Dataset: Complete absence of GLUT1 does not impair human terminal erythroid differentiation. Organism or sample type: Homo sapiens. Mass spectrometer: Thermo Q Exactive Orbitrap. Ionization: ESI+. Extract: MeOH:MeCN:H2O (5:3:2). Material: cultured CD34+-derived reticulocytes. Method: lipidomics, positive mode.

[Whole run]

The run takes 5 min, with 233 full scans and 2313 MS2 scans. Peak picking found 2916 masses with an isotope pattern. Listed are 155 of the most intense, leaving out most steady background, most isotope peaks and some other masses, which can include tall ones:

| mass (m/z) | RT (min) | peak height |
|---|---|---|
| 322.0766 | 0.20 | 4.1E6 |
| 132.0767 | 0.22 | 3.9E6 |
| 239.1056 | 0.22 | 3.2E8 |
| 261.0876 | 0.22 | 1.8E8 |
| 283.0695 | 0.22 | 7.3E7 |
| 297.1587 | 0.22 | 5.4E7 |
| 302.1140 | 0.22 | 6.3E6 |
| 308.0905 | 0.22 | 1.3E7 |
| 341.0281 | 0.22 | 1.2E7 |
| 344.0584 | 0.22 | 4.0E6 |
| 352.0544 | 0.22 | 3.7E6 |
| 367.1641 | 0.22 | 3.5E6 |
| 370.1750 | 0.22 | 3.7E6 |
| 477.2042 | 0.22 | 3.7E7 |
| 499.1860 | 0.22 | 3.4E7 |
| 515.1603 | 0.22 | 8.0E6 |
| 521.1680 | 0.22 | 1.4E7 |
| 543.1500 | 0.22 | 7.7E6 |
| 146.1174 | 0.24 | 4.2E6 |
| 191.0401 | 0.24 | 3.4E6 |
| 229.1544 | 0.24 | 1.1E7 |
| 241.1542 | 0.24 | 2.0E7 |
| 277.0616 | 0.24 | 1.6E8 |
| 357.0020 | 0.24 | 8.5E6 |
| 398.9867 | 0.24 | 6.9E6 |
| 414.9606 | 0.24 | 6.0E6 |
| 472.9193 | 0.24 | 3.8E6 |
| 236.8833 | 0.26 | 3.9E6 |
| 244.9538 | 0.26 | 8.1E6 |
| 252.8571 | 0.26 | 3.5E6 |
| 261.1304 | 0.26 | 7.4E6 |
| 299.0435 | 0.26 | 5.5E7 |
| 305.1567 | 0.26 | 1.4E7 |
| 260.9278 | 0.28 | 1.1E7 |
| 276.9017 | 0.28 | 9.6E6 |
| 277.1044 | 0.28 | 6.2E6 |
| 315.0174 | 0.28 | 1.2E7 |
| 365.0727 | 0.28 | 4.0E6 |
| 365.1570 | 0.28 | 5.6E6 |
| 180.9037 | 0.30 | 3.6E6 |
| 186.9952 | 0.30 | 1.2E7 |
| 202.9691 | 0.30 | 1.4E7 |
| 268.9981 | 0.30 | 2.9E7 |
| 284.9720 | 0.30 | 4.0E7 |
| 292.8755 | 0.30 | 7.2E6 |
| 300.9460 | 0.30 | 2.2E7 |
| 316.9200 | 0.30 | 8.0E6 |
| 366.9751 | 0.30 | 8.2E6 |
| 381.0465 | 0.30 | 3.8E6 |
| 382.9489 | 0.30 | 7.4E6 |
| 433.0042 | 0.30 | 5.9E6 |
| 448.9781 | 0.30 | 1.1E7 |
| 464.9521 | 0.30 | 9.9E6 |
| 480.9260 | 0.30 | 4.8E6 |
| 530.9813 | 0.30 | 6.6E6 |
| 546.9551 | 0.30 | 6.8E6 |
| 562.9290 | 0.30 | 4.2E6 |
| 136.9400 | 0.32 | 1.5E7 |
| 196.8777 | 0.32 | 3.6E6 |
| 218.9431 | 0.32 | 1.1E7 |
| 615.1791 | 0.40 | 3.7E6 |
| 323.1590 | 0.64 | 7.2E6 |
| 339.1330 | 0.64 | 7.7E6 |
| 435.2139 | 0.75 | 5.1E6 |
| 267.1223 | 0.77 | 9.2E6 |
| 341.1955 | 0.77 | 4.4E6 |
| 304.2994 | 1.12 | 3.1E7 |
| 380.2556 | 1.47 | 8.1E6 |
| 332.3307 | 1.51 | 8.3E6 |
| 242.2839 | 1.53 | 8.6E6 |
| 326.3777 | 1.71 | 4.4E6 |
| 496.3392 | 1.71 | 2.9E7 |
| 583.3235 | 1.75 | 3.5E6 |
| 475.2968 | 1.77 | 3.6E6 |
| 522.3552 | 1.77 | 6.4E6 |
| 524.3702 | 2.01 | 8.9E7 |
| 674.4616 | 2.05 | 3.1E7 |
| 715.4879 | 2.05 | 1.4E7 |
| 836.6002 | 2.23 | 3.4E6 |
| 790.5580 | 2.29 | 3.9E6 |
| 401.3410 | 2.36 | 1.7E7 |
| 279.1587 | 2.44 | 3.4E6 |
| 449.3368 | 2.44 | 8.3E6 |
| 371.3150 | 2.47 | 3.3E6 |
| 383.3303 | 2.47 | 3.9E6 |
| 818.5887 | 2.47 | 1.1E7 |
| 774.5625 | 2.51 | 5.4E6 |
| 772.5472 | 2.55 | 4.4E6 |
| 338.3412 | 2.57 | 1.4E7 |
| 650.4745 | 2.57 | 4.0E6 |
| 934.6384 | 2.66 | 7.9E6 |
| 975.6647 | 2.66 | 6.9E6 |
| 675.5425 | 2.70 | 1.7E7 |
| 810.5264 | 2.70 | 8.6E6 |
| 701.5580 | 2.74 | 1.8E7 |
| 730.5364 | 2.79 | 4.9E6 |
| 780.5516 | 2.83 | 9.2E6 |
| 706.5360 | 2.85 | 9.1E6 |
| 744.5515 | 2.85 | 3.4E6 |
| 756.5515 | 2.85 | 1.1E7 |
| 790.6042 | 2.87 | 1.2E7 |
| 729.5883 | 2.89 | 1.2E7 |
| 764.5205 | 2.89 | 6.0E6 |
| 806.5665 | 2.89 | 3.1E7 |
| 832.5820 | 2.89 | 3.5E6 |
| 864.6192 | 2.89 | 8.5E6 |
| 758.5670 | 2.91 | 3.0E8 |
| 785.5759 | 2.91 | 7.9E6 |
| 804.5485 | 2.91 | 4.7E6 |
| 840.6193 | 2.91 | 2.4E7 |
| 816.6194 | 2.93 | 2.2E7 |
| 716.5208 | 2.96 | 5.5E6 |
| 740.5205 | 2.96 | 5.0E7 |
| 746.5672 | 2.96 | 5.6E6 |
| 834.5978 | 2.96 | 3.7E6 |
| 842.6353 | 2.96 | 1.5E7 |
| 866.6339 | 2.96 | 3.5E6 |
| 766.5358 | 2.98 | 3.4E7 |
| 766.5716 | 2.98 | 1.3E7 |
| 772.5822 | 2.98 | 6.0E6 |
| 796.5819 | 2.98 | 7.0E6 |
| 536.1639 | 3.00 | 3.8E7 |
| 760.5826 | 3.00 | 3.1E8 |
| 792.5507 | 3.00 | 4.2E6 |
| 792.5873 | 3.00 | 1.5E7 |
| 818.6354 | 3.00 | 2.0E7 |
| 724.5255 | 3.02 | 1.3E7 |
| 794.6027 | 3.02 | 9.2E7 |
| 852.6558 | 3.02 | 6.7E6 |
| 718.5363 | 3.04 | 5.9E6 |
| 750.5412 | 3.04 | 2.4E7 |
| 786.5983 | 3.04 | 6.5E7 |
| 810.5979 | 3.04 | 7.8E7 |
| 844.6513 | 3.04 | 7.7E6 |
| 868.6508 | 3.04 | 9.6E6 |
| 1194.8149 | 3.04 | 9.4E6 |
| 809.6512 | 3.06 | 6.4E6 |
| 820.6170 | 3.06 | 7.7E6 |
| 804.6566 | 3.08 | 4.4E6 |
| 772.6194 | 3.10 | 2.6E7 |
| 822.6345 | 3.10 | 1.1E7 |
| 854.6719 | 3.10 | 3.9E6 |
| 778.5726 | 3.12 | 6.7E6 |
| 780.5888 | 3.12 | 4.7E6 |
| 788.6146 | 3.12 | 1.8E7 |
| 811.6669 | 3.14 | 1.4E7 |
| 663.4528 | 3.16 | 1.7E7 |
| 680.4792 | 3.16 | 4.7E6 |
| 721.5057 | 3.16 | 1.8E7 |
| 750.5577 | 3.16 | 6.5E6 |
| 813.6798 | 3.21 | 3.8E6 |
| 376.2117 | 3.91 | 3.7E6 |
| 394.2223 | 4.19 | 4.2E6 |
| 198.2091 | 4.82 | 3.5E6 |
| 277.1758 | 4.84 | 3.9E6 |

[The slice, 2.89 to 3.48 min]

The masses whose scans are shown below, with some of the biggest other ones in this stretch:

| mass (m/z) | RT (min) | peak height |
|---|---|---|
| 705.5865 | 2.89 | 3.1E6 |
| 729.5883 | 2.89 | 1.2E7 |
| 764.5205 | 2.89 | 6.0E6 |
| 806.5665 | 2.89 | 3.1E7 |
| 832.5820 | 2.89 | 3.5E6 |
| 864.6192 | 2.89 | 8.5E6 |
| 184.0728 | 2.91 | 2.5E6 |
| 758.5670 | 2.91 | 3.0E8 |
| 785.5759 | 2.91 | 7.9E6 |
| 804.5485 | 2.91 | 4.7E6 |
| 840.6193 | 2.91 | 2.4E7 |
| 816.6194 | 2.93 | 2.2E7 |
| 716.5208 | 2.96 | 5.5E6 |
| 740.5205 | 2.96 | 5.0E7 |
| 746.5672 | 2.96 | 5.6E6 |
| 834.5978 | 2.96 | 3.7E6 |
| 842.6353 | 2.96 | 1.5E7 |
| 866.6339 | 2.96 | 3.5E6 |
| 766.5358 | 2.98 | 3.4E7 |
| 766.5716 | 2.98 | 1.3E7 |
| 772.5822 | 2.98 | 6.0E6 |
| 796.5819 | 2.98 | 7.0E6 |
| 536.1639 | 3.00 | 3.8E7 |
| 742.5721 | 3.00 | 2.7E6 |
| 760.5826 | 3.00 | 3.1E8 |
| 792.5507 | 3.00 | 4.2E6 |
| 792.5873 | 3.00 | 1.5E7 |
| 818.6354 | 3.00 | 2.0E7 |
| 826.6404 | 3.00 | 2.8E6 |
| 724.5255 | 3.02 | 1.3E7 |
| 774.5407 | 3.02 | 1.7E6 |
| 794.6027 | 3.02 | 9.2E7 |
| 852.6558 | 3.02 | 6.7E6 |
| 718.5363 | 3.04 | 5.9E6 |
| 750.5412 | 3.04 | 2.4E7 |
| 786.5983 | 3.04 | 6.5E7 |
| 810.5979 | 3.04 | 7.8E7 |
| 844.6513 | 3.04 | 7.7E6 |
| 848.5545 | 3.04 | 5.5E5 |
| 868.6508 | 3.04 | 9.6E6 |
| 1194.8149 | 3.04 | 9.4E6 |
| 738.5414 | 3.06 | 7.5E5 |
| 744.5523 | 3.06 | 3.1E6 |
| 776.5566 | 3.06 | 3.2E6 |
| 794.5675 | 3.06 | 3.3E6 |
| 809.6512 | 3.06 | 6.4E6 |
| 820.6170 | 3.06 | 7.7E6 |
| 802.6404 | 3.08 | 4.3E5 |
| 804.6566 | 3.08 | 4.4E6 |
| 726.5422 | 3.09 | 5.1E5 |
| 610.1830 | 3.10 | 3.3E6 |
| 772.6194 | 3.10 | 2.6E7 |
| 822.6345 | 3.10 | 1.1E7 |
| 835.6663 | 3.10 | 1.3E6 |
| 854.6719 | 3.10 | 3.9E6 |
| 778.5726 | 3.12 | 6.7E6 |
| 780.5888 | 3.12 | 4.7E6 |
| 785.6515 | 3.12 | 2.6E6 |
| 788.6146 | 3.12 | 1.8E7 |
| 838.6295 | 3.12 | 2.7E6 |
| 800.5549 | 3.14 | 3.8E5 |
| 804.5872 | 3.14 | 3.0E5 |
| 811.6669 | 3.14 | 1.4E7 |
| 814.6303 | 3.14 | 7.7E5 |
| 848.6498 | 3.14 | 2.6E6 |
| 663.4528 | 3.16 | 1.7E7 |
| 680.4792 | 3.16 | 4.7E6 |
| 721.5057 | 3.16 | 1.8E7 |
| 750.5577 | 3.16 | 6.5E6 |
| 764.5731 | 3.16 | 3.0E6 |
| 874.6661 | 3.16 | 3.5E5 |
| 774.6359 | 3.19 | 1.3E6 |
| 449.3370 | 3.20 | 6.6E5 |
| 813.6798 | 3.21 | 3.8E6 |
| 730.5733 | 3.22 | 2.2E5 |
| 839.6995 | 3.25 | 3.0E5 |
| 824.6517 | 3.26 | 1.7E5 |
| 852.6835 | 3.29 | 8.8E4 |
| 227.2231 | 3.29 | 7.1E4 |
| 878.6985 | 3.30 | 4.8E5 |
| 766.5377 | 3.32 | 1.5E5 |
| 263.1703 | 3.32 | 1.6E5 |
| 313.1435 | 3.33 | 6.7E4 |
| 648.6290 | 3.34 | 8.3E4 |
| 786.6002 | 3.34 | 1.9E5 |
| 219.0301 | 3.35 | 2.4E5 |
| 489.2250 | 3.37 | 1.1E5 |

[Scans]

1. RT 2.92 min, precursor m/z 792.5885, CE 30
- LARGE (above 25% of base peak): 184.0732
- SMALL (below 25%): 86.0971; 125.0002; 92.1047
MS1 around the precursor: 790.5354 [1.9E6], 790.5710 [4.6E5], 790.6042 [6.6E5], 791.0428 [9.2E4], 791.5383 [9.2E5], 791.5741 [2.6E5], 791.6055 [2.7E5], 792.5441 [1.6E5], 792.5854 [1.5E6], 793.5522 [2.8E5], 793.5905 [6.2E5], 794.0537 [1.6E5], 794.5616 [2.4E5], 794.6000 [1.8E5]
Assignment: Level 3: PC O-38:6 | C46H82NO7P | [M+H]+.
Annotated peaks: 184.0732: C5H15NO4P+ | 125.0002: C2H6O4P+ | 86.0971: C5H12N+

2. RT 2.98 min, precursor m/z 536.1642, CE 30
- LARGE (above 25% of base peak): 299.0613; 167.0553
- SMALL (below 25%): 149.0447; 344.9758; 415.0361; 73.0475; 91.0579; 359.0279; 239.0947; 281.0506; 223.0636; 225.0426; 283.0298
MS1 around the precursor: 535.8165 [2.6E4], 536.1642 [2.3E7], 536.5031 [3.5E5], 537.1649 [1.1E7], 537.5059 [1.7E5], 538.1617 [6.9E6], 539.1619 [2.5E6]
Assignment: Reads as siloxane background ion. Estimated probability 0.95.

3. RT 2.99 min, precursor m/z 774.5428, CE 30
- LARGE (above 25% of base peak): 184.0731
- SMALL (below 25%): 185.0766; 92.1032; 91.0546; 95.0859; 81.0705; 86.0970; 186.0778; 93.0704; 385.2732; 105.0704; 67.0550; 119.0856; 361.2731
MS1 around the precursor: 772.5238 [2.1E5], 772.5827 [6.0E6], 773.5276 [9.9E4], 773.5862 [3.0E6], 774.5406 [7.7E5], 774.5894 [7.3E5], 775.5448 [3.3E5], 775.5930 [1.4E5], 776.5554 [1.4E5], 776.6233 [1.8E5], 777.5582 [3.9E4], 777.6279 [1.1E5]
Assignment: Tentative composition C45H77NO7P+. Estimated probability 0.61.
Annotated peaks: 385.2732: C18H42O6P+ | 184.0731: C5H15NO4P+ | 119.0856: C9H11+ | 105.0704: C8H9+ | 95.0859: C7H11+ | 93.0704: C7H9+ | 91.0546: C7H7+ | 86.0970: C5H12N+ | 81.0705: C6H9+ | 67.0550: C5H7+

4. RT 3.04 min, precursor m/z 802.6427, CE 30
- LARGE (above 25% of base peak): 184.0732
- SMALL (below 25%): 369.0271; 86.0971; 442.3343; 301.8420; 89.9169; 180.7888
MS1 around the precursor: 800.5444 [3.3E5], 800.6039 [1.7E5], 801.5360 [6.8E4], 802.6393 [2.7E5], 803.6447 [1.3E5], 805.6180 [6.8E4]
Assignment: Tentatively the lipid SM 39:3;O3 (C44H85N2O7P, [M+NH4]+). Estimated probability 0.57.
Annotated peaks: 184.0732: C5H15NO4P+ | 86.0971: C5H12N+

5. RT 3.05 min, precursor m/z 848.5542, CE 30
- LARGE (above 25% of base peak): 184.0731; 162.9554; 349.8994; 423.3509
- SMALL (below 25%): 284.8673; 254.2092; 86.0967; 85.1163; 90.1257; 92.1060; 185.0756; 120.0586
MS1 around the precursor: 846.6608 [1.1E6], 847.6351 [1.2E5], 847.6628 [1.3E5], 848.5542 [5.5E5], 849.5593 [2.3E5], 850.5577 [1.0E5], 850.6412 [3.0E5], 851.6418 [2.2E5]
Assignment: Likely the lipid PC 38:4 (C46H84NO8P, [M+K]+). Another ion of the same compound would help confirm this. Estimated probability 0.88.
Annotated peaks: 423.3509: C29H45NO+• | 162.9554: C2H5KO4P+ | 86.0967: C5H12N+

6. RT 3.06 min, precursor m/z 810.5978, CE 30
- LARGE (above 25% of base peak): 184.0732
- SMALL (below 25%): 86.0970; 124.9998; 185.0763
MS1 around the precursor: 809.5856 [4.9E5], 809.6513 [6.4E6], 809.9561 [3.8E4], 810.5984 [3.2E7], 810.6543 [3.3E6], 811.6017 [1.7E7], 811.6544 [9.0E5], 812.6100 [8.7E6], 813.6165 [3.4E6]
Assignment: Comes out with scan 5, and the two masses fit one molecule, C46H84NO8P, as [M+K]+ there and [M+H]+ here. phosphatidylcholine; PC 38:4; C46H84NO8P; [M+H]+. Only the total of carbons and double bonds is known.
Annotated peaks: 184.0732: C5H15NO4P+ | 124.9998: C2H6O4P+ | 86.0970: C5H12N+

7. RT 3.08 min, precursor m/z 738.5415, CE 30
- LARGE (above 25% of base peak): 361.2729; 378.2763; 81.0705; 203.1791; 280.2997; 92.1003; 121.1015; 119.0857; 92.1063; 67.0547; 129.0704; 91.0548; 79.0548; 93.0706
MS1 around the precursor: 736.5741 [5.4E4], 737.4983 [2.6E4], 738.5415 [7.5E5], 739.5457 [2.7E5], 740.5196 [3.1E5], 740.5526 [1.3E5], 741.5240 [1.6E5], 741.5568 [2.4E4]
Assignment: Tentative composition C42H77NO7P+. Estimated probability 0.86.
Annotated peaks: 378.2763: C19H41NO4P+ | 280.2997: C19H38N+ | 203.1791: C15H23+ | 129.0704: C10H9+ | 121.1015: C9H13+ | 119.0857: C9H11+ | 93.0706: C7H9+ | 91.0548: C7H7+ | 81.0705: C6H9+ | 79.0548: C6H7+ | 67.0547: C5H7+

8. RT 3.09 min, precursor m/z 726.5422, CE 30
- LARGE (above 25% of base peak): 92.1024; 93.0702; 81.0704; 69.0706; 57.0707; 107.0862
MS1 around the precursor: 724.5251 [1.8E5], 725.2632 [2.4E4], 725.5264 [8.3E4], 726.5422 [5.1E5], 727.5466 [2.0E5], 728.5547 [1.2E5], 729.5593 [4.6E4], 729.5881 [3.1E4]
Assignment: Tentative composition C41H77NO7P+. Estimated probability 0.85. Class: Glycerophospholipids.
Annotated peaks: 107.0862: C8H11+ | 93.0702: C7H9+ | 81.0704: C6H9+ | 69.0706: C5H9+ | 57.0707: C4H9+

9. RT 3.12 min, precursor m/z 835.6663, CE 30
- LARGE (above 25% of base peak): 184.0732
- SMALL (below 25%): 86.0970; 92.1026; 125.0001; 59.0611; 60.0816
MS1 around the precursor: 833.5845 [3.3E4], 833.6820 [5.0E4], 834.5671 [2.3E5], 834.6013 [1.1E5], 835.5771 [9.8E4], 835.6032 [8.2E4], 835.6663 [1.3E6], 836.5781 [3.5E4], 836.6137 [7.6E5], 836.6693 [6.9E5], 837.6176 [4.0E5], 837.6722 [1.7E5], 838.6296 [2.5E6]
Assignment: Likely formula C49H91N2O6P ([M+H]+, ion C49H92N2O6P+). A better scan would help confirm this. Estimated probability 0.81.
Annotated peaks: 184.0732: C5H15NO4P+ | 86.0970: C5H12N+

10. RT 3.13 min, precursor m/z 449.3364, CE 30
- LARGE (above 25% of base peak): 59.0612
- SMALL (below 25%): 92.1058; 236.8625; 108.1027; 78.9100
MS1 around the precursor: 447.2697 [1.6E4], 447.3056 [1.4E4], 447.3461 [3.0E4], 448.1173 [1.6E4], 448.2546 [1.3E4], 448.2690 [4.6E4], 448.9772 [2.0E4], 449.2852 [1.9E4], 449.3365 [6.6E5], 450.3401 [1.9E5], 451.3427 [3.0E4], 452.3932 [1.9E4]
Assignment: Tentative composition C26H45N2O4+. A better scan would help confirm this. Estimated probability 0.70.
Annotated peaks: 59.0612: C2H7N2+

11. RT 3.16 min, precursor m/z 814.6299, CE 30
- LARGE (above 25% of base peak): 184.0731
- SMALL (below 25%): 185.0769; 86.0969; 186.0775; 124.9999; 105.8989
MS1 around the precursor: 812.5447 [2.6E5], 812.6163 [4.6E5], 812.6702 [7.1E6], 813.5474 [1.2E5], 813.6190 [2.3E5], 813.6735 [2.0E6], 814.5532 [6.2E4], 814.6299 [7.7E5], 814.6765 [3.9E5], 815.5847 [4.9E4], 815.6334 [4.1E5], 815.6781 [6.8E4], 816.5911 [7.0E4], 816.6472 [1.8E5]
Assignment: Level 3: PC 38:2 | C46H88NO8P | [M+H]+.
Annotated peaks: 184.0731: C5H15NO4P+ | 86.0969: C5H12N+

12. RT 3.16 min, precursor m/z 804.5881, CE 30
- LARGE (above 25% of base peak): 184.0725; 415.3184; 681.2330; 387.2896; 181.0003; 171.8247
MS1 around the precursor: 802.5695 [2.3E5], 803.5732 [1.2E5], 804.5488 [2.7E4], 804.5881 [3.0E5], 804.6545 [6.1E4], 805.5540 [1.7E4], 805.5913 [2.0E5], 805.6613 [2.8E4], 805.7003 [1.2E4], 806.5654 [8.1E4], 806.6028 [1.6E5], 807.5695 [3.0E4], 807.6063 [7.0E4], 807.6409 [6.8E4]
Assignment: Tentative composition C45H84NNaO7P+. Another ion of the same compound would help confirm this.

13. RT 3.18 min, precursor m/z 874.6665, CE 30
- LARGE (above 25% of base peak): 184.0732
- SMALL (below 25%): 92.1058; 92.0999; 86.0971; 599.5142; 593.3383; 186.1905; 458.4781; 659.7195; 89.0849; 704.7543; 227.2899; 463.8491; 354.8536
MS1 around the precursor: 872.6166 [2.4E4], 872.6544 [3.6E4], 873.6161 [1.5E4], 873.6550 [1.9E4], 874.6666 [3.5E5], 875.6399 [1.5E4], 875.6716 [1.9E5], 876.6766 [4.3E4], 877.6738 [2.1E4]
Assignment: Lipid: PC O-44:7 (C52H92NO7P, [M+H]+).
Annotated peaks: 184.0732: C5H15NO4P+ | 86.0971: C5H12N+

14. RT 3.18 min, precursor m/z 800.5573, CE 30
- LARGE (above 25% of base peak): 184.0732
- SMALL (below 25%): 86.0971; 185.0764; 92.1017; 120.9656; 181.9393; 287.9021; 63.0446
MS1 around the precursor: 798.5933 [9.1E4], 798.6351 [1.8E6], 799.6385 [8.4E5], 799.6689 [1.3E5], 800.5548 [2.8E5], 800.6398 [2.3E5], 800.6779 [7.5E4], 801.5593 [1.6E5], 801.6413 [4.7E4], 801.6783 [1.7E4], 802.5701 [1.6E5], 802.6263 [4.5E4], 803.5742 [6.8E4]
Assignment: Composition C45H80NNaO7P+; not identified further. Estimated probability 0.98. Class: Glycerophospholipids. Another ion of the same compound would help confirm this.
Annotated peaks: 86.0971: C5H12N+ | 63.0446: C2H7O2+

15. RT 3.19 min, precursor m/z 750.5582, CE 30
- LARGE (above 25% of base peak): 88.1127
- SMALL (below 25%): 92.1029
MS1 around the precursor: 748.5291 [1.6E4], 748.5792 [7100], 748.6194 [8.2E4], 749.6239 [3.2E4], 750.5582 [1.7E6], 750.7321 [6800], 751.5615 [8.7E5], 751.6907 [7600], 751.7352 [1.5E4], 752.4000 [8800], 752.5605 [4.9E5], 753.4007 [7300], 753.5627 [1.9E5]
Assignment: Tentative formulas, best first: C47H77NO4P+ 0.14.

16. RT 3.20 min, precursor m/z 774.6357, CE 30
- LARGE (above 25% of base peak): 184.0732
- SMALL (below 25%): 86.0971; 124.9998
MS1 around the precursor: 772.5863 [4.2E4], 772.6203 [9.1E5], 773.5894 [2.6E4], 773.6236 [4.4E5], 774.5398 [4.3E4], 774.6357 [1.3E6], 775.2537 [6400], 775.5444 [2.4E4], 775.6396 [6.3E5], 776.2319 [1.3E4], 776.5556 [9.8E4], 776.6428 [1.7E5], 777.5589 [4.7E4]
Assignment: Lipid: PC O-36:1 (C44H88NO7P, [M+H]+). Sum composition; the individual chains are not resolved.
Annotated peaks: 184.0732: C5H15NO4P+ | 86.0971: C5H12N+

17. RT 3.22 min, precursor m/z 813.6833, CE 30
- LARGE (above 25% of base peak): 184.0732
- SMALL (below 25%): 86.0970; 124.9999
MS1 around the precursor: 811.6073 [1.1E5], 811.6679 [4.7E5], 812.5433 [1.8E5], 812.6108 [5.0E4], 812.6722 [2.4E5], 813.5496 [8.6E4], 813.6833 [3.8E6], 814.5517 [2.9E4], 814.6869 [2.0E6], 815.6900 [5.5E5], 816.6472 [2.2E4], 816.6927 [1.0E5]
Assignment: [M+H]+ of SM 42:2;O2, C47H93N2O6P. Estimated probability 0.99.
Annotated peaks: 184.0732: C5H15NO4P+ | 124.9999: C2H6O4P+ | 86.0970: C5H12N+

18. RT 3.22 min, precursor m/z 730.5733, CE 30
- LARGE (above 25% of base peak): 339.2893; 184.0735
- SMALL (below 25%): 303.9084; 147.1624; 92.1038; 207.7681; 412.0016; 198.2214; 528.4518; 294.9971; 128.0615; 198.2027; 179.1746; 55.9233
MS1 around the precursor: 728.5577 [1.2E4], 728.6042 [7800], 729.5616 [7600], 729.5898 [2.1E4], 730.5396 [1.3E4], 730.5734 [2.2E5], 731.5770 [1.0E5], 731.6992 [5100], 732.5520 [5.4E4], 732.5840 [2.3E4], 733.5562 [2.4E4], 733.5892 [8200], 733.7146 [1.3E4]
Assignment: Tentative composition C41H81NO7P+.

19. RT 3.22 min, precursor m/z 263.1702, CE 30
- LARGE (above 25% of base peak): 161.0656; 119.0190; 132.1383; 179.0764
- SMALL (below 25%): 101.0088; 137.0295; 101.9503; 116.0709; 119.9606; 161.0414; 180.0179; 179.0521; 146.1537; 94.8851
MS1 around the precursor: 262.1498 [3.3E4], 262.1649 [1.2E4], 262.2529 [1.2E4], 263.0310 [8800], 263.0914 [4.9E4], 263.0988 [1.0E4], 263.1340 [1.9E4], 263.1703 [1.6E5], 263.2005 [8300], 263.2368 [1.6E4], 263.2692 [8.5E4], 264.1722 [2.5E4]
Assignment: Unknown. The spectrum may be mixed.

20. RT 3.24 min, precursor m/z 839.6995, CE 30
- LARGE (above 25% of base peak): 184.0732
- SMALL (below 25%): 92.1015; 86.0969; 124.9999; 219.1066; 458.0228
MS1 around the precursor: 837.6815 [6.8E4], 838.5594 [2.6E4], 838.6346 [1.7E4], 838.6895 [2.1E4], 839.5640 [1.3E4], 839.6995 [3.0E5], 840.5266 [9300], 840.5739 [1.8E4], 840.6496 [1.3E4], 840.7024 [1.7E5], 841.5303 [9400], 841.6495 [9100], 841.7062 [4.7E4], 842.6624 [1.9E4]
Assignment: Fragments are those of a sphingomyelin. Mass fits SM 44:3;O2, C49H95N2O6P, as [M+H]+.
Annotated peaks: 184.0732: C5H15NO4P+ | 124.9999: C2H6O4P+ | 86.0969: C5H12N+

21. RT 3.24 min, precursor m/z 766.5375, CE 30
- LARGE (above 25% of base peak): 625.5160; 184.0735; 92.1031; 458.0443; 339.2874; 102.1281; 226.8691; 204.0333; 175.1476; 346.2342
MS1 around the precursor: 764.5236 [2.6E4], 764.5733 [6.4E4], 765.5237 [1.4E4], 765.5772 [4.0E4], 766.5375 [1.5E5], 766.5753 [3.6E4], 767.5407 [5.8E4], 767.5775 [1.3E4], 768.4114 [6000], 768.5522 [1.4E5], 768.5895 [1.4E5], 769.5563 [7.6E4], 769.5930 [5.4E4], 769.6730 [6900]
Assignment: Tentative composition C43H77NO8P+.

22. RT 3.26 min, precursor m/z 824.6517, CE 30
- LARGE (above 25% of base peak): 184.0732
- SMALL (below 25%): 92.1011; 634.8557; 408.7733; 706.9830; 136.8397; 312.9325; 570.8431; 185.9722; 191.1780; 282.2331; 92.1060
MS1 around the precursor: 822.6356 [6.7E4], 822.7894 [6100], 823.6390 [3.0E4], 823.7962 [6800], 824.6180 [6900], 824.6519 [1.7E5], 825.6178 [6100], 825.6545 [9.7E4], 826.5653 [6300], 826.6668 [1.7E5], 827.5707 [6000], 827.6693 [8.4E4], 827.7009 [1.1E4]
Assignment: Lipid: PC O-40:4 (C48H90NO7P, [M+H]+).
Annotated peaks: 184.0732: C5H15NO4P+

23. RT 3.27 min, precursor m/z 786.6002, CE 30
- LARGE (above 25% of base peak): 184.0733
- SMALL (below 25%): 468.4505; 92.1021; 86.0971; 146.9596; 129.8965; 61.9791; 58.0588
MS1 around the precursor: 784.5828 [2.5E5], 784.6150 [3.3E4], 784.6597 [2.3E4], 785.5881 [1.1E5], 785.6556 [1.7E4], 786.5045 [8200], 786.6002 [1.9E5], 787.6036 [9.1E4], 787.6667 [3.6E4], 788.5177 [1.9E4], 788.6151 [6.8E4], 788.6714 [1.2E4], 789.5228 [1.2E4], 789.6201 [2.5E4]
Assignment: phosphatidylcholine; PC 36:2; C44H84NO8P; [M+H]+.
Annotated peaks: 184.0733: C5H15NO4P+ | 86.0971: C5H12N+

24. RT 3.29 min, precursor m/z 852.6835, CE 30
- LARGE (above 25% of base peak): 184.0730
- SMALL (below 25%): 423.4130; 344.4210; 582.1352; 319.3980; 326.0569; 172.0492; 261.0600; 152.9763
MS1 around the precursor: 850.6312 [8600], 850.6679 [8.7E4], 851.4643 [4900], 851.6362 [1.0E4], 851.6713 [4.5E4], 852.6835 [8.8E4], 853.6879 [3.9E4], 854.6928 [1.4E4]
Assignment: Lipid: PC O-42:4 (C50H94NO7P, [M+H]+).
Annotated peaks: 184.0730: C5H15NO4P+

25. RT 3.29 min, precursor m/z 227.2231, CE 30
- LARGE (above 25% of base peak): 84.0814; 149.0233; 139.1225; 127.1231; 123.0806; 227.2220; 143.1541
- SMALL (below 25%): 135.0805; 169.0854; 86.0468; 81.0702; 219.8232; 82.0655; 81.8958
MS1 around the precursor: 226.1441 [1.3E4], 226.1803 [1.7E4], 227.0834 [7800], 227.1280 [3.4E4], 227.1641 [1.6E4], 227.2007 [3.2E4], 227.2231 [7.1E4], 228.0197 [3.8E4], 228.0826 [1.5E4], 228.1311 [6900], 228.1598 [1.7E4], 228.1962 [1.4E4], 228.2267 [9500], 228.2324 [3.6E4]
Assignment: Tentative composition C12H27N4+. Estimated probability 0.63. The spectrum may be mixed.
Annotated peaks: 227.2220: precursor | 143.1541: C8H19N2+ (loss of C4H8N2) | 139.1225: C8H15N2+ (loss of C4H12N2) | 127.1231: C7H15N2+ | 84.0814: C5H10N+ | 82.0655: C5H8N+ | 81.0702: C6H9+
Ranked candidates for C12H26N4 [M+H]+: 1,5,9,13-tetrazacyclohexadec-13-ene, C1=NCCCNCCCNCCCNCC1: 0.13 | 1,4,8,11-tetrazabicyclo[6.6.2]hexadecane, C1CNCCN2CCCNCCN(C1)CC2: 0.10 | 1,5,8,12-tetrazabicyclo[10.2.2]hexadecane, C1CNCCNCCCN2CCN(C1)CC2: 0.06 | something else: 0.71

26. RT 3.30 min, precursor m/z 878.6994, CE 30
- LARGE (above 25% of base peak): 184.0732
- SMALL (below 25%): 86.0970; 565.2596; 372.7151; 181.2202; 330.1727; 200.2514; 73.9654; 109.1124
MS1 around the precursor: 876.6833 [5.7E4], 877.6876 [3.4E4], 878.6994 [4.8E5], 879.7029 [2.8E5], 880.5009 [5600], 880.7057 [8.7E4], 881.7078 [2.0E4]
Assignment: Level 3: PC O-44:5 | C52H96NO7P | [M+H]+.
Annotated peaks: 184.0732: C5H15NO4P+ | 86.0970: C5H12N+

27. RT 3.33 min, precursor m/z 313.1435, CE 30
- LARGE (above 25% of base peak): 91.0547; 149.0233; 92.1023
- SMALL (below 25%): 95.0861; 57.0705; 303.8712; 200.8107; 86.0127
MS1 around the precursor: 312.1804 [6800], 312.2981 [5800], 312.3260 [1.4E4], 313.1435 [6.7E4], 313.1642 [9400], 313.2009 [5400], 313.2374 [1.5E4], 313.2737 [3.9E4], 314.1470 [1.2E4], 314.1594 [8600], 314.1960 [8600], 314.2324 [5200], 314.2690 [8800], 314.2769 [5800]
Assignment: [M+H]+ of C19H20O4; probably Benzyl butyl phthalate, CCCCOC(=O)c1ccccc1C(=O)OCc1ccccc1 or a near isomer. Estimated probability 0.89. Class: Benzene and substituted derivatives. The spectrum may be mixed.
Annotated peaks: 149.0233: C8H5O3+ | 95.0861: C7H11+ | 91.0547: C7H7+ | 57.0705: C4H9+

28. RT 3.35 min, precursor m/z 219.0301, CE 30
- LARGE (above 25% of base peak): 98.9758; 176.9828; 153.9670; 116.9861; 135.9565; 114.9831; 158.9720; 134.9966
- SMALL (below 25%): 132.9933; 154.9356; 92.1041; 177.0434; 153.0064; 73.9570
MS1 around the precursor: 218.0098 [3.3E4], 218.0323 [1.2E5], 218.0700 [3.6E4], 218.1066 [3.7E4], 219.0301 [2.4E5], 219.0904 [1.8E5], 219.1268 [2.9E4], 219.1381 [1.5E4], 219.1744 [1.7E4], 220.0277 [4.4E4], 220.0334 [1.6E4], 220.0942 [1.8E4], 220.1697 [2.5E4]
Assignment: Reads as inorganic or metal-containing ion. Estimated probability 0.80. The spectrum may be mixed.

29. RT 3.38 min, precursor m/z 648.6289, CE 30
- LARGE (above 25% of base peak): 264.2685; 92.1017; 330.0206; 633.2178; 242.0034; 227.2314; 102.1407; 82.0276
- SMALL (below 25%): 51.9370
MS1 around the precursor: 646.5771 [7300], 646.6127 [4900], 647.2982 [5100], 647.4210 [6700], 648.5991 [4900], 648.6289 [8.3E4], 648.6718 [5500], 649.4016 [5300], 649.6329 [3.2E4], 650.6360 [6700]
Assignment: Likely the lipid Cer 42:1;O3 (C42H83NO4, [M+H-H2O]+). Much of the strong signal is not assigned to this ion.

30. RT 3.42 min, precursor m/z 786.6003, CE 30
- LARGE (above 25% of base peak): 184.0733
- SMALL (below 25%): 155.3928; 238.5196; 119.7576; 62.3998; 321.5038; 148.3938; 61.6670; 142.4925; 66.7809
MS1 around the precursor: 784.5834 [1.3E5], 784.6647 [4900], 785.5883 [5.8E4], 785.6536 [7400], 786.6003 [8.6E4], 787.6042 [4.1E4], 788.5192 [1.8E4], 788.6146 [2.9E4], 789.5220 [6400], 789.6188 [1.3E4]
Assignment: Composition C44H85NO8P+; not identified further. Estimated probability 0.97. Class: Glycerophospholipids. A better scan would help confirm this.
Annotated peaks: 184.0733: C5H15NO4P+

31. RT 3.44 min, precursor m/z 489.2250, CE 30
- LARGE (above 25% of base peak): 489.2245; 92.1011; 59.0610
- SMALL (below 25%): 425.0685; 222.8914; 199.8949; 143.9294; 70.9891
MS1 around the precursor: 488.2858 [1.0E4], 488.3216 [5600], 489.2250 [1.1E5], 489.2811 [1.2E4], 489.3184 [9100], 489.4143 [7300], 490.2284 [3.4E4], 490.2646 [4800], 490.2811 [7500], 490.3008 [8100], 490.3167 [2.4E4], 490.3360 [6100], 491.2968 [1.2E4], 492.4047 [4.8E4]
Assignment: Composition C28H34NaO6+; not identified further. Another ion of the same compound would help confirm this. Much of the strong signal is not assigned to this ion.

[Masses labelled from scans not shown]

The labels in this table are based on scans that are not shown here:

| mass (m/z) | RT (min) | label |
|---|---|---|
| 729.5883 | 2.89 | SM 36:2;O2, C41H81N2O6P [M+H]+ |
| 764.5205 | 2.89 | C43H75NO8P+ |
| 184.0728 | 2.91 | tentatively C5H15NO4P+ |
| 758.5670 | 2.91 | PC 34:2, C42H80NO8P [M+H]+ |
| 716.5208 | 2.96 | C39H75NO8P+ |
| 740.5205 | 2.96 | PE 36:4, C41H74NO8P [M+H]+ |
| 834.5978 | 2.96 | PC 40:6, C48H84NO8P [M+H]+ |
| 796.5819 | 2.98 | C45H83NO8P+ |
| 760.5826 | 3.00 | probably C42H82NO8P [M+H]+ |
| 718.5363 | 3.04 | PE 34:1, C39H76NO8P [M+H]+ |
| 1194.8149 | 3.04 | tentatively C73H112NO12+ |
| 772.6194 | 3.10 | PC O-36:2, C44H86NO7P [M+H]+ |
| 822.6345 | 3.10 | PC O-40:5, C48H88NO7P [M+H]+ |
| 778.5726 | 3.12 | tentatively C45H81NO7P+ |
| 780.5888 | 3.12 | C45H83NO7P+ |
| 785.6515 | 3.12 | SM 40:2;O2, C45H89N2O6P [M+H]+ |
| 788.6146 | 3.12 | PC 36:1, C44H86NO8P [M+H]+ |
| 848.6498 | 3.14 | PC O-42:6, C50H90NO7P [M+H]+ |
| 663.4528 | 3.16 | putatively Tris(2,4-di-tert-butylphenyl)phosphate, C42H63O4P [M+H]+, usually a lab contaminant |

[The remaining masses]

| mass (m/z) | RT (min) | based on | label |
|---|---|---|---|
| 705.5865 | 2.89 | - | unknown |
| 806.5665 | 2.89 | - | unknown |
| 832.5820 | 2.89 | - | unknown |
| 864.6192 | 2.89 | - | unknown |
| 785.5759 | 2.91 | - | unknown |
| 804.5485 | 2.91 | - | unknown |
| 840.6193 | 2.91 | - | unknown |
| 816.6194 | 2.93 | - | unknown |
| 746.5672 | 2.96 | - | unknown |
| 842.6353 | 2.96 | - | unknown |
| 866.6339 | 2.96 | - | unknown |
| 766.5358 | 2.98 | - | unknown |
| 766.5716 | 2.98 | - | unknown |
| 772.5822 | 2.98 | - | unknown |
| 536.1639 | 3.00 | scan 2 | probably a siloxane background ion |
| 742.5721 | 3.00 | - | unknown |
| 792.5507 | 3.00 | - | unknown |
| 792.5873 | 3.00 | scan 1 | PC O-38:6, C46H82NO7P [M+H]+ |
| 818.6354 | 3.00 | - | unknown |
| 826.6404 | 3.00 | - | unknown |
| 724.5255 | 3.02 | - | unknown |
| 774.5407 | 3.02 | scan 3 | tentatively C45H77NO7P+ |
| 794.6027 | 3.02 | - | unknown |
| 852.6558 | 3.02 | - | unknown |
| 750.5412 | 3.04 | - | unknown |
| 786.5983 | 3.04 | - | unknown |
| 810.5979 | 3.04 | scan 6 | PC 38:4, C46H84NO8P [M+H]+ |
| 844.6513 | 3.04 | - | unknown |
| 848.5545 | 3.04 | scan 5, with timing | probably [M+K]+ of the molecule that gives 810.5979 (PC 38:4) |
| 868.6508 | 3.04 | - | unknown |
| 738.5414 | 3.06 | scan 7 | tentatively C42H77NO7P+ |
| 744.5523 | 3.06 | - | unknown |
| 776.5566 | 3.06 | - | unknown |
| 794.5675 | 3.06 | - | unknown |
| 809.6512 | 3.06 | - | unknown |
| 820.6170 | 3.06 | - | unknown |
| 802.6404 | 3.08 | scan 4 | tentatively SM 39:3;O3, C44H85N2O7P [M+NH4]+ |
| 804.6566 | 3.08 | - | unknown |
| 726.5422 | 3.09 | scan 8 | tentatively C41H77NO7P+ |
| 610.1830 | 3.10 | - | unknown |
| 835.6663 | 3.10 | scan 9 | probably C49H91N2O6P [M+H]+ |
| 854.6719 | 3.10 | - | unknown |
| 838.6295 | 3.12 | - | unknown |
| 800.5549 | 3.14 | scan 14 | probably C45H80NNaO7P+ |
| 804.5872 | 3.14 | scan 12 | tentatively C45H84NNaO7P+ |
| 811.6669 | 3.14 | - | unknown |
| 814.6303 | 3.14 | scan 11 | PC 38:2, C46H88NO8P [M+H]+ |
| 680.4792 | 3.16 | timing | probably [M+NH4]+ of the molecule that gives 663.4528 (putatively Tris(2,4-di-tert-butylphenyl)phosphate), usually a lab contaminant |
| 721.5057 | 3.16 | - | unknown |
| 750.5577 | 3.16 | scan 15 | unknown |
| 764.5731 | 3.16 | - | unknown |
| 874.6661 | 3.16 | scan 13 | PC O-44:7, C52H92NO7P [M+H]+ |
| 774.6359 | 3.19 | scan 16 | PC O-36:1, C44H88NO7P [M+H]+ |
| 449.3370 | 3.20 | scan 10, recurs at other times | tentatively C26H45N2O4+ (perhaps background, or a peak's tail) |
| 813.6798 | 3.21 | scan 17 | SM 42:2;O2, C47H93N2O6P [M+H]+ |
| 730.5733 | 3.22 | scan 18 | tentatively C41H81NO7P+ |
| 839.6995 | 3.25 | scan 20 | SM 44:3;O2, C49H95N2O6P [M+H]+ |
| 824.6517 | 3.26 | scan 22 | PC O-40:4, C48H90NO7P [M+H]+ |
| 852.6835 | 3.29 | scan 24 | PC O-42:4, C50H94NO7P [M+H]+ |
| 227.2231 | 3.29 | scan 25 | tentatively C12H27N4+ (the spectrum may be mixed) |
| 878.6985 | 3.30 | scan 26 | PC O-44:5, C52H96NO7P [M+H]+ |
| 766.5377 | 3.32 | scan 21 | tentatively C43H77NO8P+ |
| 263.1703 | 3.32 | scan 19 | unknown |
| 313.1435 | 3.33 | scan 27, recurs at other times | likely Benzyl butyl phthalate or an isomer, C19H20O4 [M+H]+ (the spectrum may be mixed), usually a lab contaminant (perhaps background, or a peak's tail) |
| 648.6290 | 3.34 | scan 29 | likely Cer 42:1;O3, C42H83NO4 [M+H-H2O]+ (the spectrum may be mixed) |
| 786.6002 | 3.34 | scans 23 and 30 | PC 36:2, C44H84NO8P [M+H]+ |
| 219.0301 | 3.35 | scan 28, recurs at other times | probably an inorganic or metal-containing ion (perhaps background, or a peak's tail) |
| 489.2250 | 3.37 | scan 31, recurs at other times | probably C28H34NaO6+ (the spectrum may be mixed) (perhaps background, or a peak's tail) |

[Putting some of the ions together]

- At 3.04 min, 2 masses probably come from one molecule, PC 38:4 (C46H84NO8P): 810.5979 [M+H]+ and 848.5545 [M+K]+.
- At 3.16 min, 2 masses probably come from one molecule, putatively Tris(2,4-di-tert-butylphenyl)phosphate (C42H63O4P), usually a lab contaminant: 663.4528 [M+H]+ and 680.4792 [M+NH4]+.